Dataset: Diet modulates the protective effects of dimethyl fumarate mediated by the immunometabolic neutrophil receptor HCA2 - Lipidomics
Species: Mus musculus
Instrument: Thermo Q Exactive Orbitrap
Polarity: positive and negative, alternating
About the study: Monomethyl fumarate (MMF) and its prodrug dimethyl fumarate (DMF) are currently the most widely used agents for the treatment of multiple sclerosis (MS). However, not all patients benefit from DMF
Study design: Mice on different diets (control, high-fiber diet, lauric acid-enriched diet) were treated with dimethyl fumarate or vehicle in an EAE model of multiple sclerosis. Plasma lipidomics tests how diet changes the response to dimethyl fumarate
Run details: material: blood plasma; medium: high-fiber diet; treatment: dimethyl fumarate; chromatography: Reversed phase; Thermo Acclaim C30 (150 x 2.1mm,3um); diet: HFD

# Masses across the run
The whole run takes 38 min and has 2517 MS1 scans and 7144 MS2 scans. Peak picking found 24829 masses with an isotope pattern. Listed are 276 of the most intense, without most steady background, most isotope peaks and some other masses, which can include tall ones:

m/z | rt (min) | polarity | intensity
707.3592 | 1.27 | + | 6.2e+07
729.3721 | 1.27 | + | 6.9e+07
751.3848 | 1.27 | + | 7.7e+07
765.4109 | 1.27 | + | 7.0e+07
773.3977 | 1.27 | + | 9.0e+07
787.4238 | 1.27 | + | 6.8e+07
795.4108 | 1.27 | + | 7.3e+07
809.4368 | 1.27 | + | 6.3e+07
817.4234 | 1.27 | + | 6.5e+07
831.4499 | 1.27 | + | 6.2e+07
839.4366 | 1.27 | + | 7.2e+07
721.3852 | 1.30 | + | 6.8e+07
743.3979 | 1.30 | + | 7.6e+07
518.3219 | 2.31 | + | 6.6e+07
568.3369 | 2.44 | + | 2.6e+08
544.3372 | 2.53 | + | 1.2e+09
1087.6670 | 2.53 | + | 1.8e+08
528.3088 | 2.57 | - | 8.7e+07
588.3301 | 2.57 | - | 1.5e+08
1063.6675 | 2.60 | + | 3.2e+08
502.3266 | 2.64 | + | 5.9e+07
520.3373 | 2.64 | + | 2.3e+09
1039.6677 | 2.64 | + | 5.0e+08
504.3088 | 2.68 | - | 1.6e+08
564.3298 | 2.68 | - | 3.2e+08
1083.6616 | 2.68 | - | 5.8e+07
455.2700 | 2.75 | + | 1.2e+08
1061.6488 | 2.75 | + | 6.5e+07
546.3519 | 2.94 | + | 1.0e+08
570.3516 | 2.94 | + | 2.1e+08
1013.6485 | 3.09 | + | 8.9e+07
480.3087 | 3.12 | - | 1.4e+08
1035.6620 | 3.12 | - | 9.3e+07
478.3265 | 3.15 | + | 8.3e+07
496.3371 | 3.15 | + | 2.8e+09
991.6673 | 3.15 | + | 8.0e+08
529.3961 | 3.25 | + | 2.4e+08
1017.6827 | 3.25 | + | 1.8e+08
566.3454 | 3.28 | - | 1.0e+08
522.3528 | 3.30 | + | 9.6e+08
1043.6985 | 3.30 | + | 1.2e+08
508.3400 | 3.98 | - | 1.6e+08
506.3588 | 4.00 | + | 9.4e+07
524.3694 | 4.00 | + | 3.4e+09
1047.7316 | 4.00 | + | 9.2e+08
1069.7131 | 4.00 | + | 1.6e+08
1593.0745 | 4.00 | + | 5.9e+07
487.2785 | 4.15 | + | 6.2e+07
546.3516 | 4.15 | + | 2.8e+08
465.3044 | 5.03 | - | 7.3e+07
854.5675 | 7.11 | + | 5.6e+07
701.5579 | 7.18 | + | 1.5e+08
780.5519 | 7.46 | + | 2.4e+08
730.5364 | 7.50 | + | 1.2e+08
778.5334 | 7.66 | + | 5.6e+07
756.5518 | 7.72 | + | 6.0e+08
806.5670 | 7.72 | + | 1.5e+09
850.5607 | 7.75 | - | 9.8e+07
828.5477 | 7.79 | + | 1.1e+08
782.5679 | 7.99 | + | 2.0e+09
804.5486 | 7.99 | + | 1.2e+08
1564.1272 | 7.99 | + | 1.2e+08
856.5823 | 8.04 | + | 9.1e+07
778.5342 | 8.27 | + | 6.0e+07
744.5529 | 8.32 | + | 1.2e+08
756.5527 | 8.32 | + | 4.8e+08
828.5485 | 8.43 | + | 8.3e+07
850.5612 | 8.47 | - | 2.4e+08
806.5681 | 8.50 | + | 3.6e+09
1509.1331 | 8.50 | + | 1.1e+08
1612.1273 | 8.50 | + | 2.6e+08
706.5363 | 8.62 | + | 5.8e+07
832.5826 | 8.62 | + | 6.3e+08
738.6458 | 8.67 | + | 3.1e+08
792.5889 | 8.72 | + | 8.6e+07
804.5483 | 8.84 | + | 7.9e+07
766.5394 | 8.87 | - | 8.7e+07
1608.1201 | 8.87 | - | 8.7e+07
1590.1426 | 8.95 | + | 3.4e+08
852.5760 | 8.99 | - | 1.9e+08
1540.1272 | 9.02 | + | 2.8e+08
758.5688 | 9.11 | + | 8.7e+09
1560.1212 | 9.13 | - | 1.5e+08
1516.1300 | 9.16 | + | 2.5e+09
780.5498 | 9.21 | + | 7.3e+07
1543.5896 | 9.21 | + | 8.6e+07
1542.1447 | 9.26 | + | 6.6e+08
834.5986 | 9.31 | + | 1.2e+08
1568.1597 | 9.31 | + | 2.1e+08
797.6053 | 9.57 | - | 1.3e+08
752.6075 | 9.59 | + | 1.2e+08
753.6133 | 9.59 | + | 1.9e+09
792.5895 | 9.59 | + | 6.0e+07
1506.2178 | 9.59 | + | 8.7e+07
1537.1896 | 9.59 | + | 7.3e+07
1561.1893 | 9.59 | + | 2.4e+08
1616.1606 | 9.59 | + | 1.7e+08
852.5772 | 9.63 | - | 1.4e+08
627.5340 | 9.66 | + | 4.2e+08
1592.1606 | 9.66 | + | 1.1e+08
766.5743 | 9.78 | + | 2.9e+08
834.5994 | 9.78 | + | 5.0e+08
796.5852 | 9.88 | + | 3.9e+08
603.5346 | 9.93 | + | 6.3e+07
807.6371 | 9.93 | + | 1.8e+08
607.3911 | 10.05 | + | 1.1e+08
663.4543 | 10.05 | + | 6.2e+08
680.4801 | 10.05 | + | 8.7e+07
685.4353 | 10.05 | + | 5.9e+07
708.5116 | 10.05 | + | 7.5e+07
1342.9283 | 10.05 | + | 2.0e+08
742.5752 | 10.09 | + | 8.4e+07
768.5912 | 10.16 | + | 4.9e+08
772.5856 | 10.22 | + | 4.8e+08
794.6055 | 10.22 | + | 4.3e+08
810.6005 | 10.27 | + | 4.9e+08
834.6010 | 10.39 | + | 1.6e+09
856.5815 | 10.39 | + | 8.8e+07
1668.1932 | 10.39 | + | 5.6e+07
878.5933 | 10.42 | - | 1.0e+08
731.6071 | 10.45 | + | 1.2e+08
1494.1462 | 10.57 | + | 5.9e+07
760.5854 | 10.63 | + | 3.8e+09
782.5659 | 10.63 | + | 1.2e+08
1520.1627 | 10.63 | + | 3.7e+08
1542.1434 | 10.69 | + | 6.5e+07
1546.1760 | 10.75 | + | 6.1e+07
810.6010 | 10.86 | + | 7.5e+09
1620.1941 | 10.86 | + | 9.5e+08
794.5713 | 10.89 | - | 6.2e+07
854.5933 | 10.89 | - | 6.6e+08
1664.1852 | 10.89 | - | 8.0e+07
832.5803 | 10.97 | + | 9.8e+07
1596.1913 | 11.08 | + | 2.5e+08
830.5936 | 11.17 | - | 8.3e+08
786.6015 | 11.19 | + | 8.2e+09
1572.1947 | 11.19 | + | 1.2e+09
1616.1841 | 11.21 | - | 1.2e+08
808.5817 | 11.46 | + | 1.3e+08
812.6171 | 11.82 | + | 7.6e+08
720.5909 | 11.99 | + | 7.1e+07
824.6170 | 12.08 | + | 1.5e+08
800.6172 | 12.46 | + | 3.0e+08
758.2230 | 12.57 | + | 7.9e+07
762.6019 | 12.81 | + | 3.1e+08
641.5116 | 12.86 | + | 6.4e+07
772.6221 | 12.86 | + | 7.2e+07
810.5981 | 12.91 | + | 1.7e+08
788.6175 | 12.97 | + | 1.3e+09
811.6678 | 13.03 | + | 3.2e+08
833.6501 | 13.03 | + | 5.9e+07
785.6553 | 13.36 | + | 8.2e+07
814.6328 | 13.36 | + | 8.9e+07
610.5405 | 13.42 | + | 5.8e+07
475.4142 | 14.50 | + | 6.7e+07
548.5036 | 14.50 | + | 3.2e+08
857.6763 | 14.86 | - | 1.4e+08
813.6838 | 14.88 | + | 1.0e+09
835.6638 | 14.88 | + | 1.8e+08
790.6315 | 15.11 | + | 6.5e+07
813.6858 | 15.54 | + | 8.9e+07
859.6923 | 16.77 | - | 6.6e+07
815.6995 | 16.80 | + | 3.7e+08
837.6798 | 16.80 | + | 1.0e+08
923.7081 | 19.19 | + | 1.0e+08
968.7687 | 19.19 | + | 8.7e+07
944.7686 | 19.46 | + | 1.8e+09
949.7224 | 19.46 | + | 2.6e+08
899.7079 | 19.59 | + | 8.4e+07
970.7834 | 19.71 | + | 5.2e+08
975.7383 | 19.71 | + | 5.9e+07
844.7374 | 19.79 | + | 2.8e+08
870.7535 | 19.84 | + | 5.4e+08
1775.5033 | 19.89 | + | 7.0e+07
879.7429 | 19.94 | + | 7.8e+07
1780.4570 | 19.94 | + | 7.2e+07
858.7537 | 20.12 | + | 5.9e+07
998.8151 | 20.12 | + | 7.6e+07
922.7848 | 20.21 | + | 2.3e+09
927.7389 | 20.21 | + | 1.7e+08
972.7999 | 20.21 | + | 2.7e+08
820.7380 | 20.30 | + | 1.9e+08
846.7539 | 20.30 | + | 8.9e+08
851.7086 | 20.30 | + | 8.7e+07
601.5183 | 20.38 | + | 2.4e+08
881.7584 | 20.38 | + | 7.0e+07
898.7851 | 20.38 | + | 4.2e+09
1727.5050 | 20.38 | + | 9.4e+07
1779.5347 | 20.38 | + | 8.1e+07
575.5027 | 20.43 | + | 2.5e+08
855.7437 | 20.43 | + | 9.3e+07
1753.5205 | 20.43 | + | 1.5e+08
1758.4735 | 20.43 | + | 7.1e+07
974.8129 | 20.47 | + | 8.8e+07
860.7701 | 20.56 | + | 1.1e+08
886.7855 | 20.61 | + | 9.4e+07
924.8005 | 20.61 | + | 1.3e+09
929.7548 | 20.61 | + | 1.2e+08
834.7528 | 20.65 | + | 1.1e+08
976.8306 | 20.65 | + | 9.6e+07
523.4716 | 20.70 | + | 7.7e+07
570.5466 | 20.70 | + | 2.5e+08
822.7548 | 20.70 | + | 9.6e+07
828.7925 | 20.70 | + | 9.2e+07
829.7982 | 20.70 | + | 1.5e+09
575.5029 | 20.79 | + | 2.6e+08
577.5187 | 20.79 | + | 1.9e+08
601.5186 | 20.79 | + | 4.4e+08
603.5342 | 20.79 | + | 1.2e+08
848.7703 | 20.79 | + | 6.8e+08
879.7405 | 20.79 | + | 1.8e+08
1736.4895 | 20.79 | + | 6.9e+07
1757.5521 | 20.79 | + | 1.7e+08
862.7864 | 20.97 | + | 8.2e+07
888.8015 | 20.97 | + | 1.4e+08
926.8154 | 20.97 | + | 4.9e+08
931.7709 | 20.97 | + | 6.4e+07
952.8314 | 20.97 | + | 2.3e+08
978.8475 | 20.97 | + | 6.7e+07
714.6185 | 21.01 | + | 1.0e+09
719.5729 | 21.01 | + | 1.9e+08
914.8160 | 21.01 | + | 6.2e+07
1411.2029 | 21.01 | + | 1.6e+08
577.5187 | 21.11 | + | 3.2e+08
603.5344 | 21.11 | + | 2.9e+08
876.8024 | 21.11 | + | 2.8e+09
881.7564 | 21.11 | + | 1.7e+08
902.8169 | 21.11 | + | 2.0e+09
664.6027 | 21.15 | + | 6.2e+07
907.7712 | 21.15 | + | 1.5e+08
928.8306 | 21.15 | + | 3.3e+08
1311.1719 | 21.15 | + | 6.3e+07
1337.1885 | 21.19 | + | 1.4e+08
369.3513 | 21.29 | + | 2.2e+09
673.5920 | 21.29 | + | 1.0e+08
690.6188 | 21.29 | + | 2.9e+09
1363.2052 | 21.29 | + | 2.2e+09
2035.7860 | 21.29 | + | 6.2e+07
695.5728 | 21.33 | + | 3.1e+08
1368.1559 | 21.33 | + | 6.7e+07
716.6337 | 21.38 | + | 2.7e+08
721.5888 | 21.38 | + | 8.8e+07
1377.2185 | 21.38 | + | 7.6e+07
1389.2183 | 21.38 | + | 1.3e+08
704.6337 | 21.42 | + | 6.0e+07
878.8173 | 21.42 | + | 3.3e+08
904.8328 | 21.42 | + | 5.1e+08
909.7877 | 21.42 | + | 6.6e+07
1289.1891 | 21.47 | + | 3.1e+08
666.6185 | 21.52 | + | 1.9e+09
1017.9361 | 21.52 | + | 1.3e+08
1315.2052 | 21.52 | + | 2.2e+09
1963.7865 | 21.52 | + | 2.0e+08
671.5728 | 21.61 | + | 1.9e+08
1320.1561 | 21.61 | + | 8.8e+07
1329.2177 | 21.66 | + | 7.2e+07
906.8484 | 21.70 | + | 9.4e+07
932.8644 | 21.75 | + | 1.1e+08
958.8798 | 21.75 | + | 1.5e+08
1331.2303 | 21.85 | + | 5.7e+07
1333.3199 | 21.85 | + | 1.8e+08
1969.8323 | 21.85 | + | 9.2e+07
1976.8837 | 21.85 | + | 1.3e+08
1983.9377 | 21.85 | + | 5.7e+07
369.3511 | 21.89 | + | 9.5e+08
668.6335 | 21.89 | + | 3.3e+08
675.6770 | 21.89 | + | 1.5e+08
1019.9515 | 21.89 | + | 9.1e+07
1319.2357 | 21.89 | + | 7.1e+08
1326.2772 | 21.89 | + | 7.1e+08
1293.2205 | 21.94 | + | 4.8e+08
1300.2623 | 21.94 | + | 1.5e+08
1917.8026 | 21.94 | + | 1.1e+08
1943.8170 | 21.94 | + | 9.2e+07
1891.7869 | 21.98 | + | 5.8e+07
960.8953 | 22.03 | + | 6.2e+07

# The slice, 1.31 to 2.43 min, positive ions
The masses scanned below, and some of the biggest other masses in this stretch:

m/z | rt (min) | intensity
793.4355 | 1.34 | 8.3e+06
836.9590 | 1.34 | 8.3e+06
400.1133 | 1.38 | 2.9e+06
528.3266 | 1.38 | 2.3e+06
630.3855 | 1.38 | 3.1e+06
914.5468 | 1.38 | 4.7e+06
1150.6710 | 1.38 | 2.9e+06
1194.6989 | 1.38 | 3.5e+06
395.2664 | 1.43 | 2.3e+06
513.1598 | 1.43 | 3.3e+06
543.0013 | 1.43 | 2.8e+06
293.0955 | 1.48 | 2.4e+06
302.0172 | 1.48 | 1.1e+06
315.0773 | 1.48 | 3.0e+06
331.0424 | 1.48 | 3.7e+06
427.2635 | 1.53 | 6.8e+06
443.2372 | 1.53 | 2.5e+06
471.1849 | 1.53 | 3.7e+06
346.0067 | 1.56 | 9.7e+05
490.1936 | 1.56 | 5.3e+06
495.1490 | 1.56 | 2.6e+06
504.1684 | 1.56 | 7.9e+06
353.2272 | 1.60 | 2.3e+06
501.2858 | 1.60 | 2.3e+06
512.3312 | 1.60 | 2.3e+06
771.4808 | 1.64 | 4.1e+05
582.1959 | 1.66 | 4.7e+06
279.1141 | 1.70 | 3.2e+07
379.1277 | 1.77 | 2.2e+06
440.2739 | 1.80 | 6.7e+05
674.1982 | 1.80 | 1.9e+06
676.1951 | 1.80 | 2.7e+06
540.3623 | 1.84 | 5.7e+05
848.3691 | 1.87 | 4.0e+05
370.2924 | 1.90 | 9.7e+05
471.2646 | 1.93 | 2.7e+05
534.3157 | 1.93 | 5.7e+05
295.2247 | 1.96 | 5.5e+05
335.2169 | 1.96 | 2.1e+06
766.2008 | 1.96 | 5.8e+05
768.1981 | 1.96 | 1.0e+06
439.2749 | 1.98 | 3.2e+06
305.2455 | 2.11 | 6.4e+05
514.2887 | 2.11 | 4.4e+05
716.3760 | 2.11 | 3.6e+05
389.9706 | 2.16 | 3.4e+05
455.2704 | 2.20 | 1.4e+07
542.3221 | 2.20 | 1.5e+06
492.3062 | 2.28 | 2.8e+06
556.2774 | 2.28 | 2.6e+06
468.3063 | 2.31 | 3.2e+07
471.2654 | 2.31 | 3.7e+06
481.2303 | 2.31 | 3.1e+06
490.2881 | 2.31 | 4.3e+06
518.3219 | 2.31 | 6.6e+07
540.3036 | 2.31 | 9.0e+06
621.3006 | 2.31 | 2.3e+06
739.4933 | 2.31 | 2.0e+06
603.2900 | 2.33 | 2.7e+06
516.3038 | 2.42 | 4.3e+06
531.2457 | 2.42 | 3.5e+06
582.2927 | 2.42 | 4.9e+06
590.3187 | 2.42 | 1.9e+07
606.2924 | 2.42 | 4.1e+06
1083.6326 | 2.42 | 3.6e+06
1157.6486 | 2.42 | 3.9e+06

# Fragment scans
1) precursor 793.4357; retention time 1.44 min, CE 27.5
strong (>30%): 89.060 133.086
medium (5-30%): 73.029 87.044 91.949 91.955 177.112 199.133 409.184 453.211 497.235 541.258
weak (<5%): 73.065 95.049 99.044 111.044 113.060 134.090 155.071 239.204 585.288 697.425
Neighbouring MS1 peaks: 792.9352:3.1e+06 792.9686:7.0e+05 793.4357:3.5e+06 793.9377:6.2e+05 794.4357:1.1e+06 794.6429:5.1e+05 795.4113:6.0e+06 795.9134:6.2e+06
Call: Fragments with one fitting formula: 89.060 C4H9O2+, 87.044 C4H7O2+, 73.029 C3H5O2+.

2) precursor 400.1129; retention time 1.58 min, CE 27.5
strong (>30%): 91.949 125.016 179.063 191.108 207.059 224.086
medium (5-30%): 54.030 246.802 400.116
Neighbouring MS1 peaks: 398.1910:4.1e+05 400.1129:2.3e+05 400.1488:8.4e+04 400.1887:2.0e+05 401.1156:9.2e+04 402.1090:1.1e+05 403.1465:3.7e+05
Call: Formula candidates: C22H23ClNO2S+, score 0.65. The first would be C22H22ClNO2S as [M+H]+. Under C22H23ClNO2S+: assigned product ions: 207.059 C12H12ClO+, 191.108 C12H15O2+, 179.063 C11H12Cl+, 125.016 C7H6Cl+. The spectrum may be mixed.

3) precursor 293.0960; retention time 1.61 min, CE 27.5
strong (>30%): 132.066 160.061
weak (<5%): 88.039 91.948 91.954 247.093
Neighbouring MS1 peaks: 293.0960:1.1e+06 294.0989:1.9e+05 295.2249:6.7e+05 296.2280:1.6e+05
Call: EDTA, O=C(O)CN(CCN(CC(=O)O)CC(=O)O)CC(=O)O; C10H16N2O8, [M+H]+. No standard was run. Class: Carboxylic acids and derivatives.
Structure candidates for C10H16N2O8 [M+H]+, most likely first:
- EDTA, O=C(O)CN(CCN(CC(=O)O)CC(=O)O)CC(=O)O 0.91
- something else 0.09
Fragment ions:
- m/z 132.066 C5H10NO3+
- m/z 160.061 C6H10NO4+

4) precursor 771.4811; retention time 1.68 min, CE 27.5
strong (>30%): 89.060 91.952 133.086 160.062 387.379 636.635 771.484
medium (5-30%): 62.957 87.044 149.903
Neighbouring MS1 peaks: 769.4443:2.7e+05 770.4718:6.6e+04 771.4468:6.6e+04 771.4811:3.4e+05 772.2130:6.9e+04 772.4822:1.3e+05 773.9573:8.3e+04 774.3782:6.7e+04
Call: Fragments with one fitting formula: 89.060 C4H9O2+, 87.044 C4H7O2+.

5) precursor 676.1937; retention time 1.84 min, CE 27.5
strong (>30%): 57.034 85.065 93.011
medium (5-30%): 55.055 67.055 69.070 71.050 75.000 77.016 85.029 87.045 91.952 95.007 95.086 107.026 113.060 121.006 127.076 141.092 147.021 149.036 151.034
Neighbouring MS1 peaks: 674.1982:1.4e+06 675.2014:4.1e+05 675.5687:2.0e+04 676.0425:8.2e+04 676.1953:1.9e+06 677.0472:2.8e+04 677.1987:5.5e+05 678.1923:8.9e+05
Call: Fragments with one fitting formula: 95.086 C7H11+, 87.045 C4H7O2+, 85.029 C4H5O2+, 69.070 C5H9+, 67.055 C5H7+, 57.034 C3H5O+, 55.055 C4H7+.

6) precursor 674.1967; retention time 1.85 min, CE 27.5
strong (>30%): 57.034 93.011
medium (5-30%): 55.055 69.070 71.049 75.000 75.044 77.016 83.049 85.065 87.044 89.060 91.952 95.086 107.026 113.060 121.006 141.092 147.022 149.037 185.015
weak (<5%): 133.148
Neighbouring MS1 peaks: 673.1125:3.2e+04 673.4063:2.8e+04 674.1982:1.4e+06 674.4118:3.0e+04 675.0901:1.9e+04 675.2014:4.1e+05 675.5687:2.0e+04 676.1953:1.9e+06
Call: Fragments with one fitting formula: 95.086 C7H11+, 89.060 C4H9O2+, 87.044 C4H7O2+, 75.044 C3H7O2+, 69.070 C5H9+, 57.034 C3H5O+, 55.055 C4H7+. Formula candidates: C32H37NO13P+, score 0.22; C39H33NO8P+, score 0.19.

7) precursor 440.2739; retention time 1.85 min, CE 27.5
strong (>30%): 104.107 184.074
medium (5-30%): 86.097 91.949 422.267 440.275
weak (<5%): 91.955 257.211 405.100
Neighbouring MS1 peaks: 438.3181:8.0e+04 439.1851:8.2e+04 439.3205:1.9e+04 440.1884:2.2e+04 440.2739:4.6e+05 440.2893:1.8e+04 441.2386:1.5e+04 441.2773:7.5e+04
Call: Ion formula C20H43NO7P+; adduct and structure open. Class: Glycerophospholipids.
Fragment ions:
- m/z 86.097 C5H12N+
- m/z 104.107 C5H14NO+
- m/z 184.074 C5H15NO4P+
- m/z 257.211 C15H29O3+
- m/z 422.267 C20H41NO6P+ (H2O lost)
- m/z 440.275 precursor

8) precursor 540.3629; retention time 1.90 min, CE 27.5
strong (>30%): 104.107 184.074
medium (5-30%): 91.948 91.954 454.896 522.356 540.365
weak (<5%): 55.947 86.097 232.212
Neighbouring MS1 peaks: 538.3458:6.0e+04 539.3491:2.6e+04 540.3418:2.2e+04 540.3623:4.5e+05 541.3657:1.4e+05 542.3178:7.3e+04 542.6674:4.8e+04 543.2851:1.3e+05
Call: A weak lead: LPC 18:0;O, C26H54NO8P, [M+H]+.
Fragment ions:
- m/z 86.097 C5H12N+
- m/z 104.107 C5H14NO+
- m/z 184.074 C5H15NO4P+
- m/z 522.356 C26H53NO7P+ (H2O lost)
- m/z 540.365 precursor

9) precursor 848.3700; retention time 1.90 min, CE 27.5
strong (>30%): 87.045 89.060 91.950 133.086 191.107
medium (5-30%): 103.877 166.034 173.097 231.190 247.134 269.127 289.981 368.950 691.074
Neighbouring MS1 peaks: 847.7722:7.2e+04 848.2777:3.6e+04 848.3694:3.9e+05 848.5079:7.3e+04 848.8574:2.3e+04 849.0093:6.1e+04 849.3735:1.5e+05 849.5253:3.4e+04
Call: Fragments with one fitting formula: 89.060 C4H9O2+, 87.045 C4H7O2+.

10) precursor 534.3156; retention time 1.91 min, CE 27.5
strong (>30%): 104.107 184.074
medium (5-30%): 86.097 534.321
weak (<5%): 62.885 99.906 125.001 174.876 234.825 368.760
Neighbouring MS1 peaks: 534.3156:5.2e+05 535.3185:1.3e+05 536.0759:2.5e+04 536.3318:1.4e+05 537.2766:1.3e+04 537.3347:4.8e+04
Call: Probably PC 18:2, C26H48NO8P, as [M+H]+. A better scan would help confirm this.
Fragment ions:
- m/z 86.097 C5H12N+
- m/z 104.107 C5H14NO+
- m/z 184.074 C5H15NO4P+
- m/z 534.321 precursor

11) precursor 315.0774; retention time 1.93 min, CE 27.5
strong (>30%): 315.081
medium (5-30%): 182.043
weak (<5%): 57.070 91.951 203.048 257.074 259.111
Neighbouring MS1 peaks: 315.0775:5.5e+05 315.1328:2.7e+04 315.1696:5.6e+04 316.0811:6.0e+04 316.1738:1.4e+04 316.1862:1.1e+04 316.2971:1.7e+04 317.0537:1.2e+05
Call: This mass peaks at the same time as that of scan 3, and together they fit one molecule, C10H16N2O8, as [M+H]+ there and [M+Na]+ here. Tentatively EDTA, O=C(O)CN(CCN(CC(=O)O)CC(=O)O)CC(=O)O (C10H16N2O8, [M+Na]+).
Structure candidates for C10H16N2O8 [M+Na]+, most likely first:
- EDTA, O=C(O)CN(CCN(CC(=O)O)CC(=O)O)CC(=O)O 0.70
- something else 0.30
Fragment ions:
- m/z 57.070 C4H9+
- m/z 182.043 C6H9NNaO4+
- m/z 257.074 C8H14N2NaO6+ (C2H2O2 lost)
- m/z 315.081 precursor

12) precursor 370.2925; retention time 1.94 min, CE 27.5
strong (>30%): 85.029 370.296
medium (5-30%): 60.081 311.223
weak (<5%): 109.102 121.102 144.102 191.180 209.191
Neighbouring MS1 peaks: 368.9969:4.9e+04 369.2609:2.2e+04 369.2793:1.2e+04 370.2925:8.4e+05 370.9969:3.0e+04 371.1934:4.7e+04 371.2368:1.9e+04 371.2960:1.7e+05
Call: Likely formula C21H40NO4 ([M]+, ion C21H40NO4+). Class: Fatty Acyls.
Fragment ions:
- m/z 60.081 C3H10N+
- m/z 85.029 C4H5O2+
- m/z 191.180 C14H23+
- m/z 311.223 C18H31O4+ (C3H9N lost)
- m/z 370.296 precursor

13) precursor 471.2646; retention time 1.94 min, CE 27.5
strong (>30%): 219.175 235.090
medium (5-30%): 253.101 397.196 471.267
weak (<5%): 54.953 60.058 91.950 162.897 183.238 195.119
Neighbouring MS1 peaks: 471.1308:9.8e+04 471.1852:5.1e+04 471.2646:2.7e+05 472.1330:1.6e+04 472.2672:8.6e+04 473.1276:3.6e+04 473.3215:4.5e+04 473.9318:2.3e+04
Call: Formula candidates: C28H40O4P+, score 0.28.

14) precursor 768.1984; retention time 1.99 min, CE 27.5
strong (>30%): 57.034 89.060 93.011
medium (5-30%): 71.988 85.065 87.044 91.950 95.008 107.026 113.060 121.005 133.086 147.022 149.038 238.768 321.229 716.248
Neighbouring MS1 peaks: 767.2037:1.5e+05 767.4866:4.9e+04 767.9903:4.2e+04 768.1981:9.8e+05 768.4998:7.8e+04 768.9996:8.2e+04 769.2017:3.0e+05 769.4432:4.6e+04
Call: Fragments with one fitting formula: 89.060 C4H9O2+, 87.044 C4H7O2+, 57.034 C3H5O+.

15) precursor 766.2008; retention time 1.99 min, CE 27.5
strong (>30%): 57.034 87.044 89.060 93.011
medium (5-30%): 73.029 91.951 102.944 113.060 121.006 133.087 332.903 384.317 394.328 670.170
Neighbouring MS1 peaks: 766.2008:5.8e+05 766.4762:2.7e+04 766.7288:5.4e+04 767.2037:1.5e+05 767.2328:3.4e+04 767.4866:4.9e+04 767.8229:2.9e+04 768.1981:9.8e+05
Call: Fragments with one fitting formula: 89.060 C4H9O2+, 87.044 C4H7O2+, 73.029 C3H5O2+, 57.034 C3H5O+.

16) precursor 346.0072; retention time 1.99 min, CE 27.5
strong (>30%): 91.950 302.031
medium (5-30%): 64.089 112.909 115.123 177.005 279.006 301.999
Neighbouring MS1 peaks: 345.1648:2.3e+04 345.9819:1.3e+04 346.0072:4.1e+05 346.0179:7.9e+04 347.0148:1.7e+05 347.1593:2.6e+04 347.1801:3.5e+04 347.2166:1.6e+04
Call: Likely inorganic or metal-containing ion. A better scan would help confirm this.

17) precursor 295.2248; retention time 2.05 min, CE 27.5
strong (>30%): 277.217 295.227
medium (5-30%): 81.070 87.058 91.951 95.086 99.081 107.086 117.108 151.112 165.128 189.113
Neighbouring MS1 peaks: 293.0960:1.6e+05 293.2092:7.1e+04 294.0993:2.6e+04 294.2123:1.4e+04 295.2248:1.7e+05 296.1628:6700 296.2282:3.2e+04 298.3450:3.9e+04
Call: Tentative composition C18H31O3+. Class: Fatty Acyls.
Fragment ions:
- m/z 81.070 C6H9+
- m/z 95.086 C7H11+
- m/z 99.081 C6H11O+
- m/z 107.086 C8H11+
- m/z 151.112 C10H15O+
- m/z 165.128 C11H17O+
- m/z 277.217 C18H29O2+ (H2O lost)
- m/z 295.227 precursor

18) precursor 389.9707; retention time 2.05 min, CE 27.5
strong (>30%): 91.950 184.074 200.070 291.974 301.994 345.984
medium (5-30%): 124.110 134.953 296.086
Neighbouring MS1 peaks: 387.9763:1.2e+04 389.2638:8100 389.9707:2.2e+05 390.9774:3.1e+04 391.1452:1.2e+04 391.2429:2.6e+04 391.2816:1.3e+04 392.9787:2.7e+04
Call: Likely inorganic or metal-containing ion.

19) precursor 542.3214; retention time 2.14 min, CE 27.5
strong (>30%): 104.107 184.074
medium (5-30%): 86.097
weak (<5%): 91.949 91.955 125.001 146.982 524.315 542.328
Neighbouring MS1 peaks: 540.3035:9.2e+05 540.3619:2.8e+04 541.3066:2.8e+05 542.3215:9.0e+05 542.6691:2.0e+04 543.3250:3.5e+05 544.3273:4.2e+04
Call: Probably LPC 20:5, C28H48NO7P, as [M+H]+.
Fragment ions:
- m/z 86.097 C5H12N+
- m/z 104.107 C5H14NO+
- m/z 184.074 C5H15NO4P+
- m/z 542.328 precursor

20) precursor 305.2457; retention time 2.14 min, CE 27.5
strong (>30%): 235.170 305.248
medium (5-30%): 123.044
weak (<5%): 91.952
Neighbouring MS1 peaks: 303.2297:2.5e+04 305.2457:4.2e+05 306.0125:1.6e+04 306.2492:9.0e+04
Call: Tentative composition C20H33O2+.
Fragment ions:
- m/z 123.044 C7H7O2+
- m/z 235.170 C15H23O2+ (C5H10 lost)
- m/z 305.248 precursor

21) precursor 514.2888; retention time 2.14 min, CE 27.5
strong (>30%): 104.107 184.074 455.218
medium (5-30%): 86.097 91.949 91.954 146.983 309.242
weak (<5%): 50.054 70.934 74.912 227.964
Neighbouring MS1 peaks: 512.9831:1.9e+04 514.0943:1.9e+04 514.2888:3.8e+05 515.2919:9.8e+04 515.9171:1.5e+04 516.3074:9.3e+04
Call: A weak lead: LPC 16:2, C24H46NO7P, [M+Na]+.
Fragment ions:
- m/z 86.097 C5H12N+
- m/z 104.107 C5H14NO+
- m/z 146.983 C2H5NaO4P+
- m/z 455.218 C21H37NaO7P+ (C3H9N lost)

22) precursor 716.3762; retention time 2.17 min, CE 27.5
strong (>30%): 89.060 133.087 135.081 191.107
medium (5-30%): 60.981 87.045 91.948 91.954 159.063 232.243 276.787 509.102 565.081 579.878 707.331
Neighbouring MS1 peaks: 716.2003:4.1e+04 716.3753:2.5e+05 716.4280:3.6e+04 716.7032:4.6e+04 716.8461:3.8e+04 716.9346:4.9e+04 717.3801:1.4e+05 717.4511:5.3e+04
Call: Fragments with one fitting formula: 89.060 C4H9O2+, 87.045 C4H7O2+.

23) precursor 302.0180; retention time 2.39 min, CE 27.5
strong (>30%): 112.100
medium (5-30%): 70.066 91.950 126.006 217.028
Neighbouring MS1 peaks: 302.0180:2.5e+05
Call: Fragments with one fitting formula: 70.066 C4H8N+. Formula candidates: C11H13ClN3OS2+, score 0.25.

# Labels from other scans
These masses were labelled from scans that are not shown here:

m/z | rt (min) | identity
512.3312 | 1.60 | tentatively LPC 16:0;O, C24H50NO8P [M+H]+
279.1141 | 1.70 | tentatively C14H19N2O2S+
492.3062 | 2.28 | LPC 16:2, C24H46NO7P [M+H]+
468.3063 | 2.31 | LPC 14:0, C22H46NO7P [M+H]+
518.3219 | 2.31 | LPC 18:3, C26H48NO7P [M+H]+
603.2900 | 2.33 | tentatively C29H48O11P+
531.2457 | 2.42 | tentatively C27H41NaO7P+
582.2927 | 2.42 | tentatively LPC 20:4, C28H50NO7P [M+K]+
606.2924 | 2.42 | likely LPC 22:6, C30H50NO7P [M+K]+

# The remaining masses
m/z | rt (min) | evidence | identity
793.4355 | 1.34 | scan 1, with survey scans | probably an isotope peak of 792.9340
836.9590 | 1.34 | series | likely a PEG-type polymer or detergent, in a series with steps of C2H4O
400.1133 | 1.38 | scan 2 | unknown
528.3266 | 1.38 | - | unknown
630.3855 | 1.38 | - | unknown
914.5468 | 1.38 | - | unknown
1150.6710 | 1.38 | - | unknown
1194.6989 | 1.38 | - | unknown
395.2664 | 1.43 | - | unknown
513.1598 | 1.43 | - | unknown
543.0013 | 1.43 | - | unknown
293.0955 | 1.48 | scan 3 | EDTA, C10H16N2O8 [M+H]+, usually a lab contaminant
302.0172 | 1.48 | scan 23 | unknown
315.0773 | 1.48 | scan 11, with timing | probably [M+Na]+ of the molecule that gives 293.0955 (EDTA), usually a lab contaminant
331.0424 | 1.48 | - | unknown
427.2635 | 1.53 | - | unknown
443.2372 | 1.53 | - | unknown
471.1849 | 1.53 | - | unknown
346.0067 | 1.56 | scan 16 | probably an inorganic or metal-containing ion
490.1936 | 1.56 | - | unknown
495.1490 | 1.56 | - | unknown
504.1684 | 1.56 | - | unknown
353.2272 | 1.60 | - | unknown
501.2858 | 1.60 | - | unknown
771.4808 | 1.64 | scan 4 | unknown
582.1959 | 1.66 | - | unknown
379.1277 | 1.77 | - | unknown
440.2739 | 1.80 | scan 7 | C20H43NO7P+
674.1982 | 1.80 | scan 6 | unknown
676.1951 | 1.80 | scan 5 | unknown
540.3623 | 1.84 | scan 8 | tentatively LPC 18:0;O, C26H54NO8P [M+H]+
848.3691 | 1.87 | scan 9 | unknown
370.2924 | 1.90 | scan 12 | probably C21H40NO4 [M]+
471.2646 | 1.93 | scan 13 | unknown
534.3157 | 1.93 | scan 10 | likely PC 18:2, C26H48NO8P [M+H]+
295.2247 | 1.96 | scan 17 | tentatively C18H31O3+
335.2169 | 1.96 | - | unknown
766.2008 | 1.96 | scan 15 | unknown
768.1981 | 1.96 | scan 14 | unknown
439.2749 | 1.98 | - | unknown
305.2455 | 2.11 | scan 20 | tentatively C20H33O2+
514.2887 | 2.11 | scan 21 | tentatively LPC 16:2, C24H46NO7P [M+Na]+
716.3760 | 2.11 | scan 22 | unknown
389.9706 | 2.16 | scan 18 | probably an inorganic or metal-containing ion
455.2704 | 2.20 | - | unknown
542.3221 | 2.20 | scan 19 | likely LPC 20:5, C28H48NO7P [M+H]+
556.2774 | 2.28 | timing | probably [M+K]+ of the molecule that gives 518.3219 (LPC 18:3)
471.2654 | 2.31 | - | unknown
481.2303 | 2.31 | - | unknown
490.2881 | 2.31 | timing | probably [M+Na]+ of the molecule that gives 468.3063 (LPC 14:0)
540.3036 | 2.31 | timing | probably [M+Na]+ of the molecule that gives 518.3219 (LPC 18:3)
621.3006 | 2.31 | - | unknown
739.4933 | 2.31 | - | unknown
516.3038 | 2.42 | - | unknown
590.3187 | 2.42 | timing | probably [M+Na]+ of the molecule that gives 606.2924 (likely LPC 22:6)
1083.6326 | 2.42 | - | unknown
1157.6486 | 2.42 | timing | probably [2M+Na]+ of the molecule that gives 606.2924 (likely LPC 22:6)

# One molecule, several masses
- At 1.48 min, 2 masses probably come from one molecule, EDTA (C10H16N2O8), usually a lab contaminant: 293.0955 [M+H]+ and 315.0773 [M+Na]+.
- At 2.31 min, 3 masses probably come from one molecule, LPC 18:3 (C26H48NO7P): 518.3219 [M+H]+, 540.3036 [M+Na]+ and 556.2774 [M+K]+.
- At 2.31 min, 2 masses probably come from one molecule, LPC 14:0 (C22H46NO7P): 468.3063 [M+H]+ and 490.2881 [M+Na]+.
- At 2.42 min, 3 masses probably come from one molecule, likely LPC 22:6 (C30H50NO7P): 606.2924 [M+K]+, 590.3187 [M+Na]+ and 1157.6486 [2M+Na]+.